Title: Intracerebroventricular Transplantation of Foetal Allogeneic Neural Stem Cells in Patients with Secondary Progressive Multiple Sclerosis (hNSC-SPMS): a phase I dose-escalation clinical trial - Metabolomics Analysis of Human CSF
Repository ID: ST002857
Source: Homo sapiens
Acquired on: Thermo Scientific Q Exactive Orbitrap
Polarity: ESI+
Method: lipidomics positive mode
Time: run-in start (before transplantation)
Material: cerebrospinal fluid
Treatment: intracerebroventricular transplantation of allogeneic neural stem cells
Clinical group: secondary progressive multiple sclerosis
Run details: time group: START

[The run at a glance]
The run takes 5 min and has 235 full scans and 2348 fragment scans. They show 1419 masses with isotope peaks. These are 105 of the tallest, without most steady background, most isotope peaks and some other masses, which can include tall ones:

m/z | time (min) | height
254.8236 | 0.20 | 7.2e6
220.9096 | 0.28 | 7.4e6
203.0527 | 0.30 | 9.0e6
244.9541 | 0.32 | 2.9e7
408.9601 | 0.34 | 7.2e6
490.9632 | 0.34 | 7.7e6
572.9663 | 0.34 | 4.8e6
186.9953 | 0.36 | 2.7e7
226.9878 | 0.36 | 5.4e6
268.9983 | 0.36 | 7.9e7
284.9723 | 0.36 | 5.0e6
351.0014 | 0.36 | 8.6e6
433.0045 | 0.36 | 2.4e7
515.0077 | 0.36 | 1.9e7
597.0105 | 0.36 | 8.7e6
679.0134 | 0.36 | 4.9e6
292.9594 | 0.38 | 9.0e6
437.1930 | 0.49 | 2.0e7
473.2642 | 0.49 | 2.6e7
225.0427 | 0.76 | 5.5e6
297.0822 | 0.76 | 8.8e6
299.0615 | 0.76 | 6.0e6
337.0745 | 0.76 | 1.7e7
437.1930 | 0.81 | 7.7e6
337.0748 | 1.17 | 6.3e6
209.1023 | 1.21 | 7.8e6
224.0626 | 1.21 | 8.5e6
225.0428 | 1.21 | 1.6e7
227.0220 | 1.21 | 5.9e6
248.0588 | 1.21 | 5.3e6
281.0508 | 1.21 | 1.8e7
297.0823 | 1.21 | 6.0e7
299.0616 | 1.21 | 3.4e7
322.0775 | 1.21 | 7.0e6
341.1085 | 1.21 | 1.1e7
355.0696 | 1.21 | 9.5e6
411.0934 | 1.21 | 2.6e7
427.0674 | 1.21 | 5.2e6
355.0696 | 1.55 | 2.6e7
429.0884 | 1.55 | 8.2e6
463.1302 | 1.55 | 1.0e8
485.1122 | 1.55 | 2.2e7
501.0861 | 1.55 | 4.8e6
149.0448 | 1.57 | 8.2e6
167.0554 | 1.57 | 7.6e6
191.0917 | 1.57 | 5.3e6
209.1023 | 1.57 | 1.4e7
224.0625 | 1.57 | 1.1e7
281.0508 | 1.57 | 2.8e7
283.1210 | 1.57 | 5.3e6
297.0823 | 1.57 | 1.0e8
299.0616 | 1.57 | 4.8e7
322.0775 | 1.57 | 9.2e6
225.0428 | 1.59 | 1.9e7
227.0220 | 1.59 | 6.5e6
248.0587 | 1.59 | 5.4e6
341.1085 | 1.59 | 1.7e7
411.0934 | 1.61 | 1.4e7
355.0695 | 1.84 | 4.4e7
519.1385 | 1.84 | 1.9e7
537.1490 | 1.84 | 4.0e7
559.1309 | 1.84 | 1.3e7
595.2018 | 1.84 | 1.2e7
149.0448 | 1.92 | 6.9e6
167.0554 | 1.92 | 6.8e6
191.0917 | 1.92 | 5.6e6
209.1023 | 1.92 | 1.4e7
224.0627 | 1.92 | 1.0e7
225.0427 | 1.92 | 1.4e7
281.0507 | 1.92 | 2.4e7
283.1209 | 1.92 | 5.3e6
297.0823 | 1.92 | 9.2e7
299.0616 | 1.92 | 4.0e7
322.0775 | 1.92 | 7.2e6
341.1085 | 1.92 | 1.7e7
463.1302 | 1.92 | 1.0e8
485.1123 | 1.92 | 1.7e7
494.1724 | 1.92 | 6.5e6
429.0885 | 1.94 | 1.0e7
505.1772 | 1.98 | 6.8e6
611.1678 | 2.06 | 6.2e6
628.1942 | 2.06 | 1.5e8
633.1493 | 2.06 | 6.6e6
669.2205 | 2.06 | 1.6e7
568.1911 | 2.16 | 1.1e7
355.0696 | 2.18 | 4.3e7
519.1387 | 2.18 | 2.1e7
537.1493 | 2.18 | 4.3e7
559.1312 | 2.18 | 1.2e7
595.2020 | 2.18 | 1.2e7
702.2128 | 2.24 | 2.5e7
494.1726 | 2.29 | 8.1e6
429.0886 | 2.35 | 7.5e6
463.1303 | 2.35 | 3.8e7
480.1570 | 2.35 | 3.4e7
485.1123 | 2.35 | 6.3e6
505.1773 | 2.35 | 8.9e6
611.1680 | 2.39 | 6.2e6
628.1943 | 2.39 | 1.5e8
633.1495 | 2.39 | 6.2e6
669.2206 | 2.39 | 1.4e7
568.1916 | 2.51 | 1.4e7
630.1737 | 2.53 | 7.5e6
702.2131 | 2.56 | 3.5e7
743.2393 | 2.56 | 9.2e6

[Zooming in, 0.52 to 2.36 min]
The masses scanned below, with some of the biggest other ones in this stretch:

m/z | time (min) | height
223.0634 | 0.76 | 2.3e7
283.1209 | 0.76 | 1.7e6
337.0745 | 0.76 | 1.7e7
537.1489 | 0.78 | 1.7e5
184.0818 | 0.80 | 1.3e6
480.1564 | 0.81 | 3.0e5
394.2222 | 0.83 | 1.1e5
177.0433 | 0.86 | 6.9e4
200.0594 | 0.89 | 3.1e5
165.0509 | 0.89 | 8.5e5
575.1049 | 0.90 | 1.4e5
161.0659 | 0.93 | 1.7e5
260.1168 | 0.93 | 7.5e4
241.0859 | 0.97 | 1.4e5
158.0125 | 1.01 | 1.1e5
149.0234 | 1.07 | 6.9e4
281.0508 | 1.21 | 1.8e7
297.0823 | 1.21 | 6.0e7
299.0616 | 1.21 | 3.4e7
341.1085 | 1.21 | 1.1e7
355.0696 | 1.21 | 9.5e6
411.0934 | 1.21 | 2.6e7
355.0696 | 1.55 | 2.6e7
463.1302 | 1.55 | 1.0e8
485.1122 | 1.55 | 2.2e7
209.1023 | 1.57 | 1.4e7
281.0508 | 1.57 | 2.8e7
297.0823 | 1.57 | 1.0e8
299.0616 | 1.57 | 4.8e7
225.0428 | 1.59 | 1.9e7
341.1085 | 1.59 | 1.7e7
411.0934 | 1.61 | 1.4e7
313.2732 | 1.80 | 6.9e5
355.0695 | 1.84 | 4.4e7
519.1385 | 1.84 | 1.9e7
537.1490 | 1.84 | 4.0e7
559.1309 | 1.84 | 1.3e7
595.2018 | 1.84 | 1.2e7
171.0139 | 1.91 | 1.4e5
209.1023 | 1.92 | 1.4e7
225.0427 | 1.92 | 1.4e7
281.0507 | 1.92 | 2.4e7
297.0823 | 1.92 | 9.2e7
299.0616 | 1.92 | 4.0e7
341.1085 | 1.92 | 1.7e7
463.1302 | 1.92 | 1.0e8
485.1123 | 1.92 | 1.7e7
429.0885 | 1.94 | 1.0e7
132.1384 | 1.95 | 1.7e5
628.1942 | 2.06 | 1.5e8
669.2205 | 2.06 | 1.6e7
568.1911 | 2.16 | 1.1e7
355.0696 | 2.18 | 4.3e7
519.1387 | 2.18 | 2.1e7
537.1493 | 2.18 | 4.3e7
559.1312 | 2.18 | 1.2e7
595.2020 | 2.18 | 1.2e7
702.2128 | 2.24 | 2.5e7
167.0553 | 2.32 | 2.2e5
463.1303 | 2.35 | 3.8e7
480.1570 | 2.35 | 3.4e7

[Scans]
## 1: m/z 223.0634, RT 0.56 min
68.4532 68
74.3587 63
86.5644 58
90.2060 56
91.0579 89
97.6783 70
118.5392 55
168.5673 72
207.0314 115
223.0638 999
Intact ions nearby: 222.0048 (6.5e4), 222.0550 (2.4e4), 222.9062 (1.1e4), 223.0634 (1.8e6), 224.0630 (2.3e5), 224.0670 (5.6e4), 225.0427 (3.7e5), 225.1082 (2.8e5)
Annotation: Likely siloxane background ion. This scan alone may not settle the call. Confidence 0.93.

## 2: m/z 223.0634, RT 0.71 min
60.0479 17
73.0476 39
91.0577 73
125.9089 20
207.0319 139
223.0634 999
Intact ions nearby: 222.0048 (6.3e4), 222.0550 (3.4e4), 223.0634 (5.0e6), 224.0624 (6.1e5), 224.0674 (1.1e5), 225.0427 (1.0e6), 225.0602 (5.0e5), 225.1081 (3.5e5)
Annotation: Likely siloxane background ion. This scan alone may not settle the call. Confidence 0.93.

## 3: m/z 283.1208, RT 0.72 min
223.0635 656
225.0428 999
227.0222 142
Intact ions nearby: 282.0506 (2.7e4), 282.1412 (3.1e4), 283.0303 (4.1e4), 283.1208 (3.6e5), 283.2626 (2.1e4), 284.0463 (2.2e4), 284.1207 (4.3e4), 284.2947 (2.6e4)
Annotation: Likely siloxane background ion. Confidence 0.95.

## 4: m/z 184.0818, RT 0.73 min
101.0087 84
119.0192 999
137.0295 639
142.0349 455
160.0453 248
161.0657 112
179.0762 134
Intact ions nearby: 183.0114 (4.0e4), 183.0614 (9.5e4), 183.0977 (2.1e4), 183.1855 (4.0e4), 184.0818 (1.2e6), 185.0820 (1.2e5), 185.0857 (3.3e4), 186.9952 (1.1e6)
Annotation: Reads as magnesium adduct ion (MgC7H14NO3+). Confidence 0.67.

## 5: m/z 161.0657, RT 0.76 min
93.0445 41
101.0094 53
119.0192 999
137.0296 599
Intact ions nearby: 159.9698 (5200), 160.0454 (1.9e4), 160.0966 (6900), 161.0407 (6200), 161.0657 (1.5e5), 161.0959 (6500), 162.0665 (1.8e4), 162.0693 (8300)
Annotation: Reads as magnesium adduct ion (MgC5H13O4+). Confidence 0.81.

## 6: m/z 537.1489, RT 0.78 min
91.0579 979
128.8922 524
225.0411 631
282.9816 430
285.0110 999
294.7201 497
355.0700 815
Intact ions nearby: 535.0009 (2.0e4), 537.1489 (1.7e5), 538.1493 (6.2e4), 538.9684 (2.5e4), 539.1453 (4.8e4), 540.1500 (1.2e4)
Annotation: Likely siloxane background ion. This scan alone may not settle the call. Confidence 0.93.

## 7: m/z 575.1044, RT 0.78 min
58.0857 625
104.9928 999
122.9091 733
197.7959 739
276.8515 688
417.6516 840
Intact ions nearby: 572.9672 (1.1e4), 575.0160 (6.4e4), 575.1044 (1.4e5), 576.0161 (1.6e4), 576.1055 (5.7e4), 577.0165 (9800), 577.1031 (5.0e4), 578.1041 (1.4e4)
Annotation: Likely inorganic or metal-containing ion. Confidence 0.65.

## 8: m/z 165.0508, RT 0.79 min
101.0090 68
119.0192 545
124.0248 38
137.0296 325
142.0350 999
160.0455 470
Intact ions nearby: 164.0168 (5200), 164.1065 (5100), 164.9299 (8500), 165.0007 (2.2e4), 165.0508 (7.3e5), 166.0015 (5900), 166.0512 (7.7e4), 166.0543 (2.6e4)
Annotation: Reads as magnesium adduct ion (MgC6H9N2O2+). Confidence 0.94.

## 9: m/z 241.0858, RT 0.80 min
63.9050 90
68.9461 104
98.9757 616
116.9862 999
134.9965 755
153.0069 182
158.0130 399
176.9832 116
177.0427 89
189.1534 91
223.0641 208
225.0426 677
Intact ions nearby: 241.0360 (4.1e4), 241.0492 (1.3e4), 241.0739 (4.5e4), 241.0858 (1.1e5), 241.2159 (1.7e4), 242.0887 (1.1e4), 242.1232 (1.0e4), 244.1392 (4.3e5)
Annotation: Reads as calcium adduct ion (CaC9H17N2O3+). Confidence 0.76. The spectrum may be mixed.

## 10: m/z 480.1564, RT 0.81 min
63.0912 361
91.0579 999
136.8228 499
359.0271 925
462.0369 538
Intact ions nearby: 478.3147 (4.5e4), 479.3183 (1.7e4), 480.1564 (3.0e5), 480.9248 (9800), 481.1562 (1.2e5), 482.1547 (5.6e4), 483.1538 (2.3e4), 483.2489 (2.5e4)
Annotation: Likely siloxane background ion. This scan alone may not settle the call. Confidence 0.93.

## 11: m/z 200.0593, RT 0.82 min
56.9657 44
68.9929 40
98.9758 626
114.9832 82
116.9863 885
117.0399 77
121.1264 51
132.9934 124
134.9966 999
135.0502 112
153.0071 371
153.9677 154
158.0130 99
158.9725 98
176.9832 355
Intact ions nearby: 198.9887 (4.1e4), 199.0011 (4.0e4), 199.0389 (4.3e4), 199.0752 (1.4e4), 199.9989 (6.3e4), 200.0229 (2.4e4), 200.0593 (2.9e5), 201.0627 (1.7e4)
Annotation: Reads as calcium adduct ion (CaC8H13N2Na+). Confidence 0.68.

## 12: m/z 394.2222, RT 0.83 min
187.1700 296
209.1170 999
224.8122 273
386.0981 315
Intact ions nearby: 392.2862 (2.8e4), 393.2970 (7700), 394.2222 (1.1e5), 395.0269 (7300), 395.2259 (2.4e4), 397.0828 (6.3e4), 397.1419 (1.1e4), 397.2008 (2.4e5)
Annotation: Best ion formula, uncertain: C21H32NO6+. Confidence 0.62.
Chance of each structure for C21H28O6 [M+NH4]+: Bisphenol A bis(2,3-dihydroxypropyl) ether, CC(C)(c1ccc(OCC(O)CO)cc1)c1ccc(OCC(O)CO)cc1: 0.24 | other: 0.76
Peak assignments: 187.1700 C11H23O2+ | 209.1170 C12H17O3+

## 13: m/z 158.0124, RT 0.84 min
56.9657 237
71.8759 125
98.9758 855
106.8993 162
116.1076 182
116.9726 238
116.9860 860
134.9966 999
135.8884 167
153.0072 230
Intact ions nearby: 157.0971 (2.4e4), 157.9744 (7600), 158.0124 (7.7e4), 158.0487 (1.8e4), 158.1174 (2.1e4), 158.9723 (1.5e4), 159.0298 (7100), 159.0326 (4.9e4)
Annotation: Likely inorganic or metal-containing ion. Confidence 0.80.

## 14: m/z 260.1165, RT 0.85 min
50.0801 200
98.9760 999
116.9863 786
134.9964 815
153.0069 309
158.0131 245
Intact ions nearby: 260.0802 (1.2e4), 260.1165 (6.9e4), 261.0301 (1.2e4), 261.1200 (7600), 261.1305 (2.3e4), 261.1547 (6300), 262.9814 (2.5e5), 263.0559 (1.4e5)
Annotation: Reads as calcium adduct ion (CaC10H22NO4+). Confidence 0.93.

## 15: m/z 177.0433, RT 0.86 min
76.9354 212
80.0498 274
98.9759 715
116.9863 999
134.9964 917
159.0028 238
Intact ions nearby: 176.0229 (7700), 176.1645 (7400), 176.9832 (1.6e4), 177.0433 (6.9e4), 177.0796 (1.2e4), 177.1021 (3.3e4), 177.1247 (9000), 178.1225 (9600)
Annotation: Reads as calcium adduct ion (CaC5H13O4+). Confidence 0.96. The spectrum may be mixed.

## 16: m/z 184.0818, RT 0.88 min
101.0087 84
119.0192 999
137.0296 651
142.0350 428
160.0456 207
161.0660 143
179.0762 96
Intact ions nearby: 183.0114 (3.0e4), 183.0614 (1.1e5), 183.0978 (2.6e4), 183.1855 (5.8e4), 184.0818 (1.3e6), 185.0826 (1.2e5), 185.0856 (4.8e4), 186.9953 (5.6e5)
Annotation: Reads as magnesium adduct ion (MgC7H14NO3+). Confidence 0.67.

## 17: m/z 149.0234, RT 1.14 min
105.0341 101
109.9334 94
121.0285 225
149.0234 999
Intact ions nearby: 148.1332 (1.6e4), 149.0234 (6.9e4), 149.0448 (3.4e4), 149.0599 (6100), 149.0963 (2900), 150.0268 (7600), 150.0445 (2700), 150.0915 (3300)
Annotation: Ion formula C8H5O3+; adduct and structure open. Confidence 0.98.
Peak assignments: 105.0341 C7H5O+ (CO2 lost) | 121.0285 C7H5O2+ (CO lost) | 149.0234 C8H5O3+ precursor

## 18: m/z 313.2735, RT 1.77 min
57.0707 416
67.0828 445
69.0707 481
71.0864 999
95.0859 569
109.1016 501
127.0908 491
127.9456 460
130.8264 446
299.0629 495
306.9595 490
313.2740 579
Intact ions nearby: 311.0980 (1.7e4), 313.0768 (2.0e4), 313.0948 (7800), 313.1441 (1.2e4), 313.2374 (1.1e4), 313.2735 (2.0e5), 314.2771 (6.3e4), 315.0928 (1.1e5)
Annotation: Ion formula C19H37O3+; adduct and structure open. Confidence 0.97.
Peak assignments: 57.0707 C4H9+ | 69.0707 C5H9+ | 71.0864 C5H11+ | 95.0859 C7H11+ | 109.1016 C8H13+ | 313.2740 C19H37O3+ precursor

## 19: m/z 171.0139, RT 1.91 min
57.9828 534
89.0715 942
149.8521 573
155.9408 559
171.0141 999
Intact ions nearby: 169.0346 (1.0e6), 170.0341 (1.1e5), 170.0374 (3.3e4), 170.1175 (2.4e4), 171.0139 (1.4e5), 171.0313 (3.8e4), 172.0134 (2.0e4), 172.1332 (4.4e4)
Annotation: Likely inorganic or metal-containing ion. Confidence 0.65.

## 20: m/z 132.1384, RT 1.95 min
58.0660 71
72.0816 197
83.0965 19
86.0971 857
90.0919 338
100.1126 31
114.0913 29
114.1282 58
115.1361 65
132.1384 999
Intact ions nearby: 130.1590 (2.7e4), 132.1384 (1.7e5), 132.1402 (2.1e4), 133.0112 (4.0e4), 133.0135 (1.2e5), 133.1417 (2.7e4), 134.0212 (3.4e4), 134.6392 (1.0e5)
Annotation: Ion C7H18NO+, likely [M+H]+ of C7H17NO; structure open. Confidence 0.79. Likely class: Organonitrogen compounds.
Chance of each structure for C7H17NO [M+H]+: N-methyl-N-propylpropan-1-amine oxide, CCC[N+](C)([O-])CCC (in silico): 0.13 | other: 0.87
Peak assignments: 58.0660 C3H8N+ (C4H10O lost) | 72.0816 C4H10N+ (C3H8O lost) | 86.0971 C5H12N+ (C2H6O lost) | 90.0919 C4H12NO+ (C3H6 lost) | 114.1282 C7H16N+ (H2O lost) | 132.1384 C7H18NO+ precursor

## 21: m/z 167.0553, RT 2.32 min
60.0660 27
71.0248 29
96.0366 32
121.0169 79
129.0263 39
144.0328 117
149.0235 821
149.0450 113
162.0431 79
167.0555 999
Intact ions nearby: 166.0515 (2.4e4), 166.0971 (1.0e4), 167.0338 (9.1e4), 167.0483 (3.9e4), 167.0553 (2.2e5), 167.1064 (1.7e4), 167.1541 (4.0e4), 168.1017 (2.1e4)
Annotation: Best ion formula, uncertain: C5H11O6+. This spectrum alone may not be enough to confirm it.

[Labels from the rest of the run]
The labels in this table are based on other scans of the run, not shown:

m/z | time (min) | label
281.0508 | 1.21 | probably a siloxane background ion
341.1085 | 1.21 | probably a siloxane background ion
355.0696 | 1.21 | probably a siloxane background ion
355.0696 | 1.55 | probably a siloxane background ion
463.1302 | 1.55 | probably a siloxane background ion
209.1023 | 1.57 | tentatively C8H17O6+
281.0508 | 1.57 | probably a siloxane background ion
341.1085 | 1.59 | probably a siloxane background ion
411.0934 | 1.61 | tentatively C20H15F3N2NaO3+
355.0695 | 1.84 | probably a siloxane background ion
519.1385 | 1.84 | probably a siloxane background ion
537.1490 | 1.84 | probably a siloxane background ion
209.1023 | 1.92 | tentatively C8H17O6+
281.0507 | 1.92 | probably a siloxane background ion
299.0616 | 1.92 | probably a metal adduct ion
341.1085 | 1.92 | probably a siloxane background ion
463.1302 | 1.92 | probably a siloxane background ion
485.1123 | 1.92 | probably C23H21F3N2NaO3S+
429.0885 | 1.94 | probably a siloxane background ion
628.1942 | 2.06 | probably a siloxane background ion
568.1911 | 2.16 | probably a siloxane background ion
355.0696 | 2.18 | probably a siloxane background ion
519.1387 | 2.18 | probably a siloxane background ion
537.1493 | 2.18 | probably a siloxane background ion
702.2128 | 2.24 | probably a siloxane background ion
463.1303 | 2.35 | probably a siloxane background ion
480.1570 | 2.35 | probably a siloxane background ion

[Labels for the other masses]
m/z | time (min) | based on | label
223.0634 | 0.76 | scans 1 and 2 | probably a siloxane background ion
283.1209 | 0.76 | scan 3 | probably a siloxane background ion
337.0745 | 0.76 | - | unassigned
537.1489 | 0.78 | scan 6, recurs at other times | probably a siloxane background ion (perhaps background, or a peak's tail)
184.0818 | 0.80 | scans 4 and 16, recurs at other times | probably a magnesium adduct ion (perhaps background, or a peak's tail)
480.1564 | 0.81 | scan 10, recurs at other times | probably a siloxane background ion (perhaps background, or a peak's tail)
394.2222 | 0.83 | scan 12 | tentatively C21H32NO6+
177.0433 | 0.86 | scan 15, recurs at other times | probably a calcium adduct ion (perhaps background, or a peak's tail)
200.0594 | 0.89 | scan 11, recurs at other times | probably a calcium adduct ion (perhaps background, or a peak's tail)
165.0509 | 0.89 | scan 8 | probably a magnesium adduct ion
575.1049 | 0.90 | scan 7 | probably an inorganic or metal-containing ion
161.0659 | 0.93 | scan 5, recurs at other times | probably a magnesium adduct ion (perhaps background, or a peak's tail)
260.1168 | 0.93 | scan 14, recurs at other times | probably a calcium adduct ion (perhaps background, or a peak's tail)
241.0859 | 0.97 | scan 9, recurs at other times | probably a calcium adduct ion (perhaps background, or a peak's tail)
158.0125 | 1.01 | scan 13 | probably an inorganic or metal-containing ion
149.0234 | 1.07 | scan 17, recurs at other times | C8H5O3+ (perhaps background, or a peak's tail)
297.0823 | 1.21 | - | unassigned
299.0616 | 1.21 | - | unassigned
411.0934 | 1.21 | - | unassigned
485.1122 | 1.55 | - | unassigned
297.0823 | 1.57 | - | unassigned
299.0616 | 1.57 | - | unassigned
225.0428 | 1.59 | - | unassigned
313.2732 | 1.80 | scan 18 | C19H37O3+
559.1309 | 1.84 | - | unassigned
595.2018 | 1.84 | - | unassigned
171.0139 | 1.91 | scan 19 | probably an inorganic or metal-containing ion
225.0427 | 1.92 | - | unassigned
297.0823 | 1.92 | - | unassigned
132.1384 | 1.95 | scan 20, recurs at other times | probably C7H17NO [M+H]+ (perhaps background, or a peak's tail)
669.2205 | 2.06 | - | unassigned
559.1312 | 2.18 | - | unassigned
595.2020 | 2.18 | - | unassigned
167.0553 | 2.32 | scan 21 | tentatively C5H11O6+